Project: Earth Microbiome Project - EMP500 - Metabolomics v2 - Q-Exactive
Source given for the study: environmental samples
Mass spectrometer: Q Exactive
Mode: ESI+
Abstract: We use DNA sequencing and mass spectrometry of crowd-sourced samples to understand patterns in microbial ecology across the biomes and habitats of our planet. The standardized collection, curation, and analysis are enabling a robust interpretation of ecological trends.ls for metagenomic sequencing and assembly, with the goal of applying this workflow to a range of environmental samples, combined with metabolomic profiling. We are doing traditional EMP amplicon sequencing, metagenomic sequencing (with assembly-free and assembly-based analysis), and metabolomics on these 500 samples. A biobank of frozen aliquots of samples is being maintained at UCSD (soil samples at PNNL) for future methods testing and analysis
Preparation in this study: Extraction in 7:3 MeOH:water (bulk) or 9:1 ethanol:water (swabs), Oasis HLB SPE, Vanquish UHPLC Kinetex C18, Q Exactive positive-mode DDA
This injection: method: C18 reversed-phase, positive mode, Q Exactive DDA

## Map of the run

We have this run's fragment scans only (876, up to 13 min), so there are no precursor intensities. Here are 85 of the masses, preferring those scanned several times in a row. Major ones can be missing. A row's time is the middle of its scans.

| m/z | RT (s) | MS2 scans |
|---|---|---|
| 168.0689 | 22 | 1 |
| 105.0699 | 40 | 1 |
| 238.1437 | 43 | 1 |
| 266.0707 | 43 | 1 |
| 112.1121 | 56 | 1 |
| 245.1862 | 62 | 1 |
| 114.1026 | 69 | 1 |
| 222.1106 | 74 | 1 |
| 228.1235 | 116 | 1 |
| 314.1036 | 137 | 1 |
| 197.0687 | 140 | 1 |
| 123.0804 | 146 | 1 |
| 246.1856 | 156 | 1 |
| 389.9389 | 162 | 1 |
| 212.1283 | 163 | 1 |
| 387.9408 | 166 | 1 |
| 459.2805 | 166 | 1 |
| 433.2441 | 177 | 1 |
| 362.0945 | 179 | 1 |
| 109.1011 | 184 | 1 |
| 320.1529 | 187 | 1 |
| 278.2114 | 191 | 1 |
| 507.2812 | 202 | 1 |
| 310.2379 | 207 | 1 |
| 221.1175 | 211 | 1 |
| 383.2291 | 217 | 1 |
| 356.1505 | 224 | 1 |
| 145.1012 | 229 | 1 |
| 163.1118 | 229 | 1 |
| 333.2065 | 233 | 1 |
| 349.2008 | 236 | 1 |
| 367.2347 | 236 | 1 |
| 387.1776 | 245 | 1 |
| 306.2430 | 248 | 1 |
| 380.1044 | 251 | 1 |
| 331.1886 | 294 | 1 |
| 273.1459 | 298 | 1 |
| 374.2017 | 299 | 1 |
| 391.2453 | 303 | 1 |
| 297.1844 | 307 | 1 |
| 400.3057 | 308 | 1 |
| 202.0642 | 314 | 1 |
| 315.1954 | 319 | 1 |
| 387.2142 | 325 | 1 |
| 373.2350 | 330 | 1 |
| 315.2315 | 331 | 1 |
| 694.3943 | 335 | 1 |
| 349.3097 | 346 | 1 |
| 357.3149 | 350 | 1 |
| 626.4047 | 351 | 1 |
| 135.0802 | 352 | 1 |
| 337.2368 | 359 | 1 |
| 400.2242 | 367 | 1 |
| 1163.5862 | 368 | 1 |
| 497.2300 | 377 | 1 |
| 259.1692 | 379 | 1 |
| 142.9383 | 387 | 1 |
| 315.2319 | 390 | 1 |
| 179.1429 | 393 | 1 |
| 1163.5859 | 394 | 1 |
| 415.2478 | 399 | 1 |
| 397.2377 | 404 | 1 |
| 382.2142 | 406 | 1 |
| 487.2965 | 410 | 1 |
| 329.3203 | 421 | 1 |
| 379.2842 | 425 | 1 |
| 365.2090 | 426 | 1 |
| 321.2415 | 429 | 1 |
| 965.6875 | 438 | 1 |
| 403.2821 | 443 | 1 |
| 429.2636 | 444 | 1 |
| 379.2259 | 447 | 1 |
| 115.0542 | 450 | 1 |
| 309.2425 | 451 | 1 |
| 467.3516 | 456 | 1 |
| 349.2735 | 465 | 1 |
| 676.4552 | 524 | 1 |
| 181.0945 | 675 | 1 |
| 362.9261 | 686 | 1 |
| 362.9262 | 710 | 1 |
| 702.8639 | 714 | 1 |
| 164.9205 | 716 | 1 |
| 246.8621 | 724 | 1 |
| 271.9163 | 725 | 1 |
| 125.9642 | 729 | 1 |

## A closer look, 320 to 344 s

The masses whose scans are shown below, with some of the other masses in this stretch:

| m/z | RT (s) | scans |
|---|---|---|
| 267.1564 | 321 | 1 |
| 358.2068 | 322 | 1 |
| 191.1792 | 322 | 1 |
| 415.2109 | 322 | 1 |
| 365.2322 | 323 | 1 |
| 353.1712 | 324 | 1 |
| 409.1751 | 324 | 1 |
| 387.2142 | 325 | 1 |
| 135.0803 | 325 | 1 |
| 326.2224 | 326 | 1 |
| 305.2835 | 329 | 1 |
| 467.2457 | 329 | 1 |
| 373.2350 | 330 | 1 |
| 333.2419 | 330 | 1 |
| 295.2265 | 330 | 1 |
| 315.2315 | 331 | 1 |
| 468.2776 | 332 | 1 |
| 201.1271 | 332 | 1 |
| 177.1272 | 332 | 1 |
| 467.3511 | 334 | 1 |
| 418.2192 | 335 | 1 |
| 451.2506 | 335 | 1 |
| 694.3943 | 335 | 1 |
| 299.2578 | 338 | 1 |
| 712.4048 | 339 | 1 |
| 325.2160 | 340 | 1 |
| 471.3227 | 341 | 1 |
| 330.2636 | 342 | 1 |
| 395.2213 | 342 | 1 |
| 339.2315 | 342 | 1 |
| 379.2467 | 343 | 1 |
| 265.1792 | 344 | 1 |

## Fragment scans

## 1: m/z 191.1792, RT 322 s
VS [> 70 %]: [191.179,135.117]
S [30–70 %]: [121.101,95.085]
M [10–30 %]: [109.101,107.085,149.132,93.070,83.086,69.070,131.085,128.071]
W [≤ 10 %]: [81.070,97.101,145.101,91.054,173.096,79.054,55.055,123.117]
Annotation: The ion is C14H23+.
Peak formulas, by exact mass: 191.179: precursor; 149.132: C11H17+ (C3H6 lost); 135.117: C10H15+ (C4H8 lost); 123.117: C9H15+ (C5H8 lost); 121.101: C9H13+ (C5H10 lost); 109.101: C8H13+ (C6H10 lost); 107.085: C8H11+ (C6H12 lost); 97.101: C7H13+ (C7H10 lost); 95.085: C7H11+ (C7H12 lost); 93.070: C7H9+ (C7H14 lost); 91.054: C7H7+; 83.086: C6H11+; 81.070: C6H9+; 79.054: C6H7+; 69.070: C5H9+; 55.055: C4H7+

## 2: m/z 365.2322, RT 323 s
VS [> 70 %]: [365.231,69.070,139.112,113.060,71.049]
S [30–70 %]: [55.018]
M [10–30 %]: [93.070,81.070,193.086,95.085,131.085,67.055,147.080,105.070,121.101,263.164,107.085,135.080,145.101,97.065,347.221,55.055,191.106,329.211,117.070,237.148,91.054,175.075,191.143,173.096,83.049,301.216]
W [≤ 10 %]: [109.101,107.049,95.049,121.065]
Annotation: The ion is C21H33O5+.
Peak formulas, by exact mass: 365.231: precursor; 347.221: C21H31O4+ (H2O lost); 329.211: C21H29O3+ (2 H2O lost); 301.216: C20H29O2+ (CH2O2 + H2O lost); 263.164: C16H23O3+; 237.148: C14H21O3+; 193.086: C11H13O3+; 191.143: C13H19O+; 191.106: C12H15O2+; 175.075: C11H11O2+; 173.096: C12H13O+; 147.080: C10H11O+; 145.101: C11H13+; 139.112: C9H15O+; 135.080: C9H11O+; 131.085: C10H11+; 121.101: C9H13+; 121.065: C8H9O+; 117.070: C9H9+; 113.060: C6H9O2+; 109.101: C8H13+; 107.085: C8H11+; 107.049: C7H7O+; 105.070: C8H9+; 97.065: C6H9O+; 95.085: C7H11+; 95.049: C6H7O+; 93.070: C7H9+; 91.054: C7H7+; 83.049: C5H7O+; 81.070: C6H9+; 71.049: C4H7O+; 69.070: C5H9+; 67.055: C5H7+; 55.055: C4H7+; 55.018: C3H3O+

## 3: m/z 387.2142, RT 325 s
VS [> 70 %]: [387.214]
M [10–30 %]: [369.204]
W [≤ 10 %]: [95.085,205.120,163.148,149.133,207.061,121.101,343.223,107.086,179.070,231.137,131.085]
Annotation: Likely formula C21H32O5 ([M+Na]+, ion C21H32NaO5+).
Peak formulas, by exact mass: 387.214: precursor; 369.204: C21H30NaO4+ (H2O lost); 231.137: C13H20NaO2+; 205.120: C11H18NaO2+; 179.070: C10H11O3+; 163.148: C12H19+; 149.133: C11H17+; 131.085: C10H11+; 121.101: C9H13+; 107.086: C8H11+; 95.085: C7H11+
Ranked candidates for C21H32O5 [M+Na]+: 0.14 Mycinamicin IV aglycone, CCC1OC(=O)C=CC(C)C(O)C(C)CC(C)C(=O)C=CC=CC1CO; 0.10 Galbonolide B, C=C1C=C(C)C(CC)OC(=O)C(C)C(=O)C(O)(CO)CC(C)=CC(C)C1; 0.08 Pteridic acid A, CCC1C=CC2(OC1C)OC(C(C)C=CC=CC(=O)O)C(C)C(O)C2C; 0.68 none of these

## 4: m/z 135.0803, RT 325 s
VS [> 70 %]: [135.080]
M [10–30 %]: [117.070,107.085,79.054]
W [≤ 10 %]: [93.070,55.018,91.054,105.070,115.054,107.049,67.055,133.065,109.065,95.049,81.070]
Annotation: The ion is C9H11O+.
Peak formulas, by exact mass: 135.080: precursor; 117.070: C9H9+ (H2O lost); 109.065: C7H9O+ (C2H2 lost); 107.085: C8H11+ (CO lost); 107.049: C7H7O+ (C2H4 lost); 105.070: C8H9+ (CH2O lost); 95.049: C6H7O+ (C3H4 lost); 93.070: C7H9+ (C2H2O lost); 91.054: C7H7+ (C2H4O lost); 81.070: C6H9+ (C3H2O lost); 79.054: C6H7+ (C3H4O lost); 67.055: C5H7+ (C4H4O lost); 55.018: C3H3O+ (C6H8 lost)

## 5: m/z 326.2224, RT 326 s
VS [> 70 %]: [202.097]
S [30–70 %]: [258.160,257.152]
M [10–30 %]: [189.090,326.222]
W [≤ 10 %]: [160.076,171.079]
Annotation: Likely formula C20H27N3O ([M+H]+, ion C20H28N3O+).
Peak formulas, by exact mass: 326.222: precursor; 258.160: C15H20N3O+ (C5H8 lost); 257.152: C15H19N3O+•; 202.097: C11H12N3O+; 189.090: C10H11N3O+•; 160.076: C10H10NO+

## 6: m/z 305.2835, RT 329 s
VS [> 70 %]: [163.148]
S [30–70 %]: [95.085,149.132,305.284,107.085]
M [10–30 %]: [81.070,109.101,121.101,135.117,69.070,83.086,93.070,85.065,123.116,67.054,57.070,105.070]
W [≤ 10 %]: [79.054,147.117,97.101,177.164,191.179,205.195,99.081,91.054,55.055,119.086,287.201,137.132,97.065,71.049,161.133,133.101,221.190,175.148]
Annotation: The ion is C21H37O+.
Peak formulas, by exact mass: 305.284: precursor; 221.190: C15H25O+ (C6H12 lost); 205.195: C15H25+; 191.179: C14H23+; 177.164: C13H21+; 175.148: C13H19+; 163.148: C12H19+; 161.133: C12H17+; 149.132: C11H17+; 147.117: C11H15+; 137.132: C10H17+; 135.117: C10H15+; 133.101: C10H13+; 123.116: C9H15+; 121.101: C9H13+; 119.086: C9H11+; 109.101: C8H13+; 107.085: C8H11+; 105.070: C8H9+; 99.081: C6H11O+; 97.101: C7H13+; 97.065: C6H9O+; 95.085: C7H11+; 93.070: C7H9+; 91.054: C7H7+; 85.065: C5H9O+; 83.086: C6H11+; 81.070: C6H9+; 79.054: C6H7+; 71.049: C4H7O+; 69.070: C5H9+; 67.054: C5H7+; 57.070: C4H9+; 55.055: C4H7+

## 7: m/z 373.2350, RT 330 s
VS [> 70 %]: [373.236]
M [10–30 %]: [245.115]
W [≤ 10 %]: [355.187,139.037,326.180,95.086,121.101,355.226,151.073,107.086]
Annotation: Likely formula C21H34O4 ([M+Na]+, ion C21H34NaO4+).
Peak formulas, by exact mass: 373.236: precursor; 355.226: C21H32NaO3+ (H2O lost); 245.115: C13H18NaO3+; 151.073: C7H12NaO2+; 139.037: C5H8NaO3+; 121.101: C9H13+; 107.086: C8H11+; 95.086: C7H11+

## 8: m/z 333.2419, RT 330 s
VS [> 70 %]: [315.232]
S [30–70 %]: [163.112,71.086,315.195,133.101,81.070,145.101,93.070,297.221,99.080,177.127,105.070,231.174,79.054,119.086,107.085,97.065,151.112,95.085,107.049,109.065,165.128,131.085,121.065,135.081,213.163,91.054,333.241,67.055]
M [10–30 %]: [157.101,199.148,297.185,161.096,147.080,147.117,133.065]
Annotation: The ion is C21H33O3+.
Peak formulas, by exact mass: 333.241: precursor; 315.232: C21H31O2+ (H2O lost); 297.221: C21H29O+ (2 H2O lost); 231.174: C16H23O+; 213.163: C16H21+; 199.148: C15H19+; 177.127: C12H17O+; 165.128: C11H17O+; 163.112: C11H15O+; 161.096: C11H13O+; 157.101: C12H13+; 151.112: C10H15O+; 147.117: C11H15+; 147.080: C10H11O+; 145.101: C11H13+; 135.081: C9H11O+; 133.101: C10H13+; 133.065: C9H9O+; 131.085: C10H11+; 121.065: C8H9O+; 119.086: C9H11+; 109.065: C7H9O+; 107.085: C8H11+; 107.049: C7H7O+; 105.070: C8H9+; 99.080: C6H11O+; 97.065: C6H9O+; 95.085: C7H11+; 93.070: C7H9+; 91.054: C7H7+; 81.070: C6H9+; 79.054: C6H7+; 71.086: C5H11+; 67.055: C5H7+
Ranked candidates for C21H34O4 [M+H-H2O]+: 0.06 11-deoxy-11-methylene Prostaglandin D2, C=C1CC(O)C(CC=CCCCC(=O)O)C1C=CC(O)CCCCC; 0.05 carbocyclic thromboxane A2, CCCCCC(O)C=CC1OC2CC(C2)C1CC=CCCCC(=O)O; 0.03 8-[2-oxo-5-[(E)-3-oxooct-1-enyl]cyclopentyl]octanoic acid, CCCCCC(=O)C=CC1CCC(=O)C1CCCCCCCC(=O)O; 0.86 none of these

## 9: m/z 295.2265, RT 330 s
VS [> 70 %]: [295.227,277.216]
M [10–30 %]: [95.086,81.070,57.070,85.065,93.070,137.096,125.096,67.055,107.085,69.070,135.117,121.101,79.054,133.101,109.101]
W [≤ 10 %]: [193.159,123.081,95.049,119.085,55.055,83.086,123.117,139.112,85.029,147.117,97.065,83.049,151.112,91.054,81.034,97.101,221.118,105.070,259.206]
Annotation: The ion is C18H31O3+.
Peak formulas, by exact mass: 295.227: precursor; 277.216: C18H29O2+ (H2O lost); 259.206: C18H27O+ (2 H2O lost); 193.159: C13H21O+; 151.112: C10H15O+; 147.117: C11H15+; 139.112: C9H15O+; 137.096: C9H13O+; 135.117: C10H15+; 133.101: C10H13+; 125.096: C8H13O+; 123.117: C9H15+; 123.081: C8H11O+; 121.101: C9H13+; 119.085: C9H11+; 109.101: C8H13+; 107.085: C8H11+; 105.070: C8H9+; 97.101: C7H13+; 97.065: C6H9O+; 95.086: C7H11+; 95.049: C6H7O+; 93.070: C7H9+; 91.054: C7H7+; 85.065: C5H9O+; 85.029: C4H5O2+; 83.086: C6H11+; 83.049: C5H7O+; 81.070: C6H9+; 81.034: C5H5O+; 79.054: C6H7+; 69.070: C5H9+; 67.055: C5H7+; 57.070: C4H9+; 55.055: C4H7+

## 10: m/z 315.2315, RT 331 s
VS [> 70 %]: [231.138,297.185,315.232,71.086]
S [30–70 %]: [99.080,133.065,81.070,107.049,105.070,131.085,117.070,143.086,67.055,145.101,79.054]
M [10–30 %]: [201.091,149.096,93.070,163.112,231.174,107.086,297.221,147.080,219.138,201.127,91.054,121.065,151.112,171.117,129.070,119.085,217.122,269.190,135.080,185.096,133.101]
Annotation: The ion is C21H31O2+.
Peak formulas, by exact mass: 315.232: precursor; 297.221: C21H29O+ (H2O lost); 269.190: C19H25O+ (C2H6O lost); 231.174: C16H23O+ (C5H8O lost); 231.138: C15H19O2+ (C6H12 lost); 219.138: C14H19O2+ (C7H12 lost); 217.122: C14H17O2+ (C7H14 lost); 201.127: C14H17O+; 201.091: C13H13O2+; 185.096: C13H13O+; 171.117: C13H15+; 163.112: C11H15O+; 151.112: C10H15O+; 149.096: C10H13O+; 147.080: C10H11O+; 145.101: C11H13+; 143.086: C11H11+; 135.080: C9H11O+; 133.101: C10H13+; 133.065: C9H9O+; 131.085: C10H11+; 129.070: C10H9+; 121.065: C8H9O+; 119.085: C9H11+; 117.070: C9H9+; 107.086: C8H11+; 107.049: C7H7O+; 105.070: C8H9+; 99.080: C6H11O+; 93.070: C7H9+; 91.054: C7H7+; 81.070: C6H9+; 79.054: C6H7+; 71.086: C5H11+; 67.055: C5H7+

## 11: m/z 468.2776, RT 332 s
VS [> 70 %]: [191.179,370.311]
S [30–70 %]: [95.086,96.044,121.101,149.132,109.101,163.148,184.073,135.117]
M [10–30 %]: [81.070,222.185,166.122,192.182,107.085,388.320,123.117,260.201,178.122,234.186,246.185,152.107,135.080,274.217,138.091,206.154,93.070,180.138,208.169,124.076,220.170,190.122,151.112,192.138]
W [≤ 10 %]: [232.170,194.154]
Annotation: Precursor ion composition C25H42NO5S+; no structure assigned.
Peak formulas, by exact mass: 388.320: C25H42NO2+ (SO3 lost); 370.311: C25H40NO+ (H2O4S lost); 274.217: C18H28NO+; 260.201: C17H26NO+; 246.185: C16H24NO+; 234.186: C15H24NO+; 232.170: C15H22NO+; 222.185: C14H24NO+; 220.170: C14H22NO+; 208.169: C13H22NO+; 206.154: C13H20NO+; 194.154: C12H20NO+; 192.138: C12H18NO+; 191.179: C14H23+; 190.122: C12H16NO+; 180.138: C11H18NO+; 178.122: C11H16NO+; 166.122: C10H16NO+; 163.148: C12H19+; 152.107: C9H14NO+; 151.112: C10H15O+; 149.132: C11H17+; 138.091: C8H12NO+; 135.117: C10H15+; 135.080: C9H11O+; 124.076: C7H10NO+; 123.117: C9H15+; 121.101: C9H13+; 109.101: C8H13+; 107.085: C8H11+; 96.044: C5H6NO+; 95.086: C7H11+; 93.070: C7H9+; 81.070: C6H9+

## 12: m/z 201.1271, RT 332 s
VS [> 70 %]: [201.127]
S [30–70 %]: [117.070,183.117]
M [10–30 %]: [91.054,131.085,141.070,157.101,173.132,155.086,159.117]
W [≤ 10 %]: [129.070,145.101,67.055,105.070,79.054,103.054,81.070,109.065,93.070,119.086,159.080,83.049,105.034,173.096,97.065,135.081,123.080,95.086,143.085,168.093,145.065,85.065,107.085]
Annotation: The ion is C14H17O+.
Peak formulas, by exact mass: 201.127: precursor; 183.117: C14H15+ (H2O lost); 173.132: C13H17+ (CO lost); 173.096: C12H13O+ (C2H4 lost); 159.117: C12H15+ (C2H2O lost); 159.080: C11H11O+ (C3H6 lost); 157.101: C12H13+ (C2H4O lost); 155.086: C12H11+ (C2H6O lost); 145.101: C11H13+ (C3H4O lost); 145.065: C10H9O+ (C4H8 lost); 143.085: C11H11+ (C3H6O lost); 141.070: C11H9+ (C3H8O lost); 135.081: C9H11O+ (C5H6 lost); 131.085: C10H11+ (C4H6O lost); 129.070: C10H9+ (C4H8O lost); 123.080: C8H11O+ (C6H6 lost); 119.086: C9H11+ (C5H6O lost); 117.070: C9H9+ (C5H8O lost); 109.065: C7H9O+ (C7H8 lost); 107.085: C8H11+ (C6H6O lost); 105.070: C8H9+ (C6H8O lost); 105.034: C7H5O+ (C7H12 lost); 103.054: C8H7+ (C6H10O lost); 97.065: C6H9O+; 95.086: C7H11+; 93.070: C7H9+; 91.054: C7H7+; 85.065: C5H9O+; 83.049: C5H7O+; 81.070: C6H9+; 79.054: C6H7+; 67.055: C5H7+

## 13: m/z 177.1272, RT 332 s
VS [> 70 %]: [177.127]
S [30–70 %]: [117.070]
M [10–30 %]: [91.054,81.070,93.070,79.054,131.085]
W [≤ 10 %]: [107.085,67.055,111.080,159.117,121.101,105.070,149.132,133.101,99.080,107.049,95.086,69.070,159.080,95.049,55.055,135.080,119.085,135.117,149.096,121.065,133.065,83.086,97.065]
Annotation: The ion is C12H17O+.
Peak formulas, by exact mass: 177.127: precursor; 159.117: C12H15+ (H2O lost); 149.132: C11H17+ (CO lost); 149.096: C10H13O+ (C2H4 lost); 135.117: C10H15+ (C2H2O lost); 135.080: C9H11O+ (C3H6 lost); 133.101: C10H13+ (C2H4O lost); 133.065: C9H9O+ (C3H8 lost); 131.085: C10H11+ (C2H6O lost); 121.101: C9H13+ (C3H4O lost); 121.065: C8H9O+ (C4H8 lost); 119.085: C9H11+ (C3H6O lost); 117.070: C9H9+ (C3H8O lost); 111.080: C7H11O+ (C5H6 lost); 107.085: C8H11+ (C4H6O lost); 107.049: C7H7O+ (C5H10 lost); 105.070: C8H9+ (C4H8O lost); 99.080: C6H11O+ (C6H6 lost); 97.065: C6H9O+ (C6H8 lost); 95.086: C7H11+ (C5H6O lost); 95.049: C6H7O+ (C6H10 lost); 93.070: C7H9+ (C5H8O lost); 91.054: C7H7+ (C5H10O lost); 83.086: C6H11+ (C6H6O lost); 81.070: C6H9+ (C6H8O lost); 79.054: C6H7+ (C6H10O lost); 69.070: C5H9+; 67.055: C5H7+; 55.055: C4H7+

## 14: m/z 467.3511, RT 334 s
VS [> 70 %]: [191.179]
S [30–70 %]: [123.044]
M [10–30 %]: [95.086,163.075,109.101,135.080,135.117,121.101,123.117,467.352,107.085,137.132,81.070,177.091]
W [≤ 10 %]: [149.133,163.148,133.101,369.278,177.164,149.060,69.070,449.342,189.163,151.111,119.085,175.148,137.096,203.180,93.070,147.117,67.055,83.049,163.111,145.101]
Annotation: Best ion formula, uncertain: C31H47O3+.
Peak formulas, by exact mass: 467.352: precursor; 449.342: C31H45O2+ (H2O lost); 369.278: C25H37O2+ (C6H10O lost); 203.180: C15H23+; 191.179: C14H23+; 189.163: C14H21+; 177.164: C13H21+; 177.091: C11H13O2+; 175.148: C13H19+; 163.148: C12H19+; 163.111: C11H15O+; 163.075: C10H11O2+; 151.111: C10H15O+; 149.133: C11H17+; 149.060: C9H9O2+; 147.117: C11H15+; 145.101: C11H13+; 137.132: C10H17+; 137.096: C9H13O+; 135.117: C10H15+; 135.080: C9H11O+; 133.101: C10H13+; 123.117: C9H15+; 123.044: C7H7O2+; 121.101: C9H13+; 119.085: C9H11+; 109.101: C8H13+; 107.085: C8H11+; 95.086: C7H11+; 93.070: C7H9+; 83.049: C5H7O+; 81.070: C6H9+; 69.070: C5H9+; 67.055: C5H7+
Ranked candidates for C31H46O3 [M+H]+: 0.13 CC(=CCC1=CC(=O)C=CC1=O)CCCC(C)C(O)CC1C(C)=CCC2C(C)(C)CCCC12C; 0.05 CC1=CCC2C(C)(C)CCCC2(C)C1CC(O)C(C)CCCC1(C)C=Cc2cc(O)ccc2O1; 0.82 none of these

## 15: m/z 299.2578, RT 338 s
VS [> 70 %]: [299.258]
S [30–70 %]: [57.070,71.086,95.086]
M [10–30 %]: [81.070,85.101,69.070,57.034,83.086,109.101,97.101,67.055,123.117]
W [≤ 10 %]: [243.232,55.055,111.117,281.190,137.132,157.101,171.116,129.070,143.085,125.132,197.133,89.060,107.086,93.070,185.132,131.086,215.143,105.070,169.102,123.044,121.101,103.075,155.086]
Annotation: The ion is C18H35O3+.
Peak formulas, by exact mass: 299.258: precursor; 243.232: C15H31O2+ (C3H4O lost); 137.132: C10H17+; 131.086: C10H11+; 125.132: C9H17+; 123.117: C9H15+; 121.101: C9H13+; 111.117: C8H15+; 109.101: C8H13+; 107.086: C8H11+; 105.070: C8H9+; 103.075: C5H11O2+; 97.101: C7H13+; 95.086: C7H11+; 93.070: C7H9+; 85.101: C6H13+; 83.086: C6H11+; 81.070: C6H9+; 71.086: C5H11+; 69.070: C5H9+; 67.055: C5H7+; 57.070: C4H9+; 57.034: C3H5O+; 55.055: C4H7+

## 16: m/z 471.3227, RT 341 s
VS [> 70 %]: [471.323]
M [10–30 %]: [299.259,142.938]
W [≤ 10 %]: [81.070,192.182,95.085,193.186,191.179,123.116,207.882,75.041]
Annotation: Fragments with one fitting formula: 123.116 C9H15+, 95.085 C7H11+, 81.070 C6H9+. Formula: undetermined. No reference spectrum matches.

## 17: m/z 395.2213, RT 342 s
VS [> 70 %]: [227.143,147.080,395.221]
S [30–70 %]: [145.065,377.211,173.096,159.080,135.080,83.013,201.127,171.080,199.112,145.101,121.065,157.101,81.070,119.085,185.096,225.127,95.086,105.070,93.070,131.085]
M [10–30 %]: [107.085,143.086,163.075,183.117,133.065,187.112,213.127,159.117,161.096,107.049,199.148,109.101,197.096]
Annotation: The ion is C25H31O4+.
Peak formulas, by exact mass: 395.221: precursor; 377.211: C25H29O3+ (H2O lost); 227.143: C16H19O+; 225.127: C16H17O+; 213.127: C15H17O+; 201.127: C14H17O+; 199.148: C15H19+; 199.112: C14H15O+; 197.096: C14H13O+; 187.112: C13H15O+; 185.096: C13H13O+; 183.117: C14H15+; 173.096: C12H13O+; 171.080: C12H11O+; 163.075: C10H11O2+; 161.096: C11H13O+; 159.117: C12H15+; 159.080: C11H11O+; 157.101: C12H13+; 147.080: C10H11O+; 145.101: C11H13+; 145.065: C10H9O+; 143.086: C11H11+; 135.080: C9H11O+; 133.065: C9H9O+; 131.085: C10H11+; 121.065: C8H9O+; 119.085: C9H11+; 109.101: C8H13+; 107.085: C8H11+; 107.049: C7H7O+; 105.070: C8H9+; 95.086: C7H11+; 93.070: C7H9+; 83.013: C4H3O2+; 81.070: C6H9+

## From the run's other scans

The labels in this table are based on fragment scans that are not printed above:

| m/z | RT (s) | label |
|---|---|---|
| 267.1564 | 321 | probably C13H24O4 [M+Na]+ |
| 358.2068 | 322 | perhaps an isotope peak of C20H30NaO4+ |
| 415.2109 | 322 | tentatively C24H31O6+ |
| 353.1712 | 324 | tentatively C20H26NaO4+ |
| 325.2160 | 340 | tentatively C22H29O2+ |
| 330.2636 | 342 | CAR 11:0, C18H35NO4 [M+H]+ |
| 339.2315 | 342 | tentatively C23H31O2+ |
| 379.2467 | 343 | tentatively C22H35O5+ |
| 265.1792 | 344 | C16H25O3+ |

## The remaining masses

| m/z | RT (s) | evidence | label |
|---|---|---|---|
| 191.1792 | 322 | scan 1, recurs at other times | C14H23+ (perhaps background, or a peak's tail) |
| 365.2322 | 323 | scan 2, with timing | probably [M+H]+ of the molecule that gives 387.2142 (C21H32O5) |
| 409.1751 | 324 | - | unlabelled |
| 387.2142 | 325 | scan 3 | probably C21H32O5 [M+Na]+ |
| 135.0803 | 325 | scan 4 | C9H11O+ |
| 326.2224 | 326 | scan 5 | probably C20H27N3O [M+H]+ |
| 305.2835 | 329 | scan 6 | C21H37O+ |
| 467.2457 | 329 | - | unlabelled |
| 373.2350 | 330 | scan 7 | probably C21H34O4 [M+Na]+ |
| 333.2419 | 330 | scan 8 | C21H33O3+ |
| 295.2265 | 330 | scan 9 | C18H31O3+ |
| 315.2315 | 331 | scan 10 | C21H31O2+ |
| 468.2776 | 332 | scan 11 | C25H42NO5S+ |
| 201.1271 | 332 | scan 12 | C14H17O+ |
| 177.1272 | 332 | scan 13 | C12H17O+ |
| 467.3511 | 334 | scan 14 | tentatively C31H47O3+ |
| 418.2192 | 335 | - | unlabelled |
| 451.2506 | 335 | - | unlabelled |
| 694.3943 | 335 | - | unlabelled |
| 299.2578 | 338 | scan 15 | C18H35O3+ |
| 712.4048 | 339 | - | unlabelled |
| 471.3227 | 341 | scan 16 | unlabelled |
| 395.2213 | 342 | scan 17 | C25H31O4+ |

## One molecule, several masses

- At 325 s, 2 masses probably come from one molecule, C21H32O5: 387.2142 [M+Na]+ and 365.2322 [M+H]+.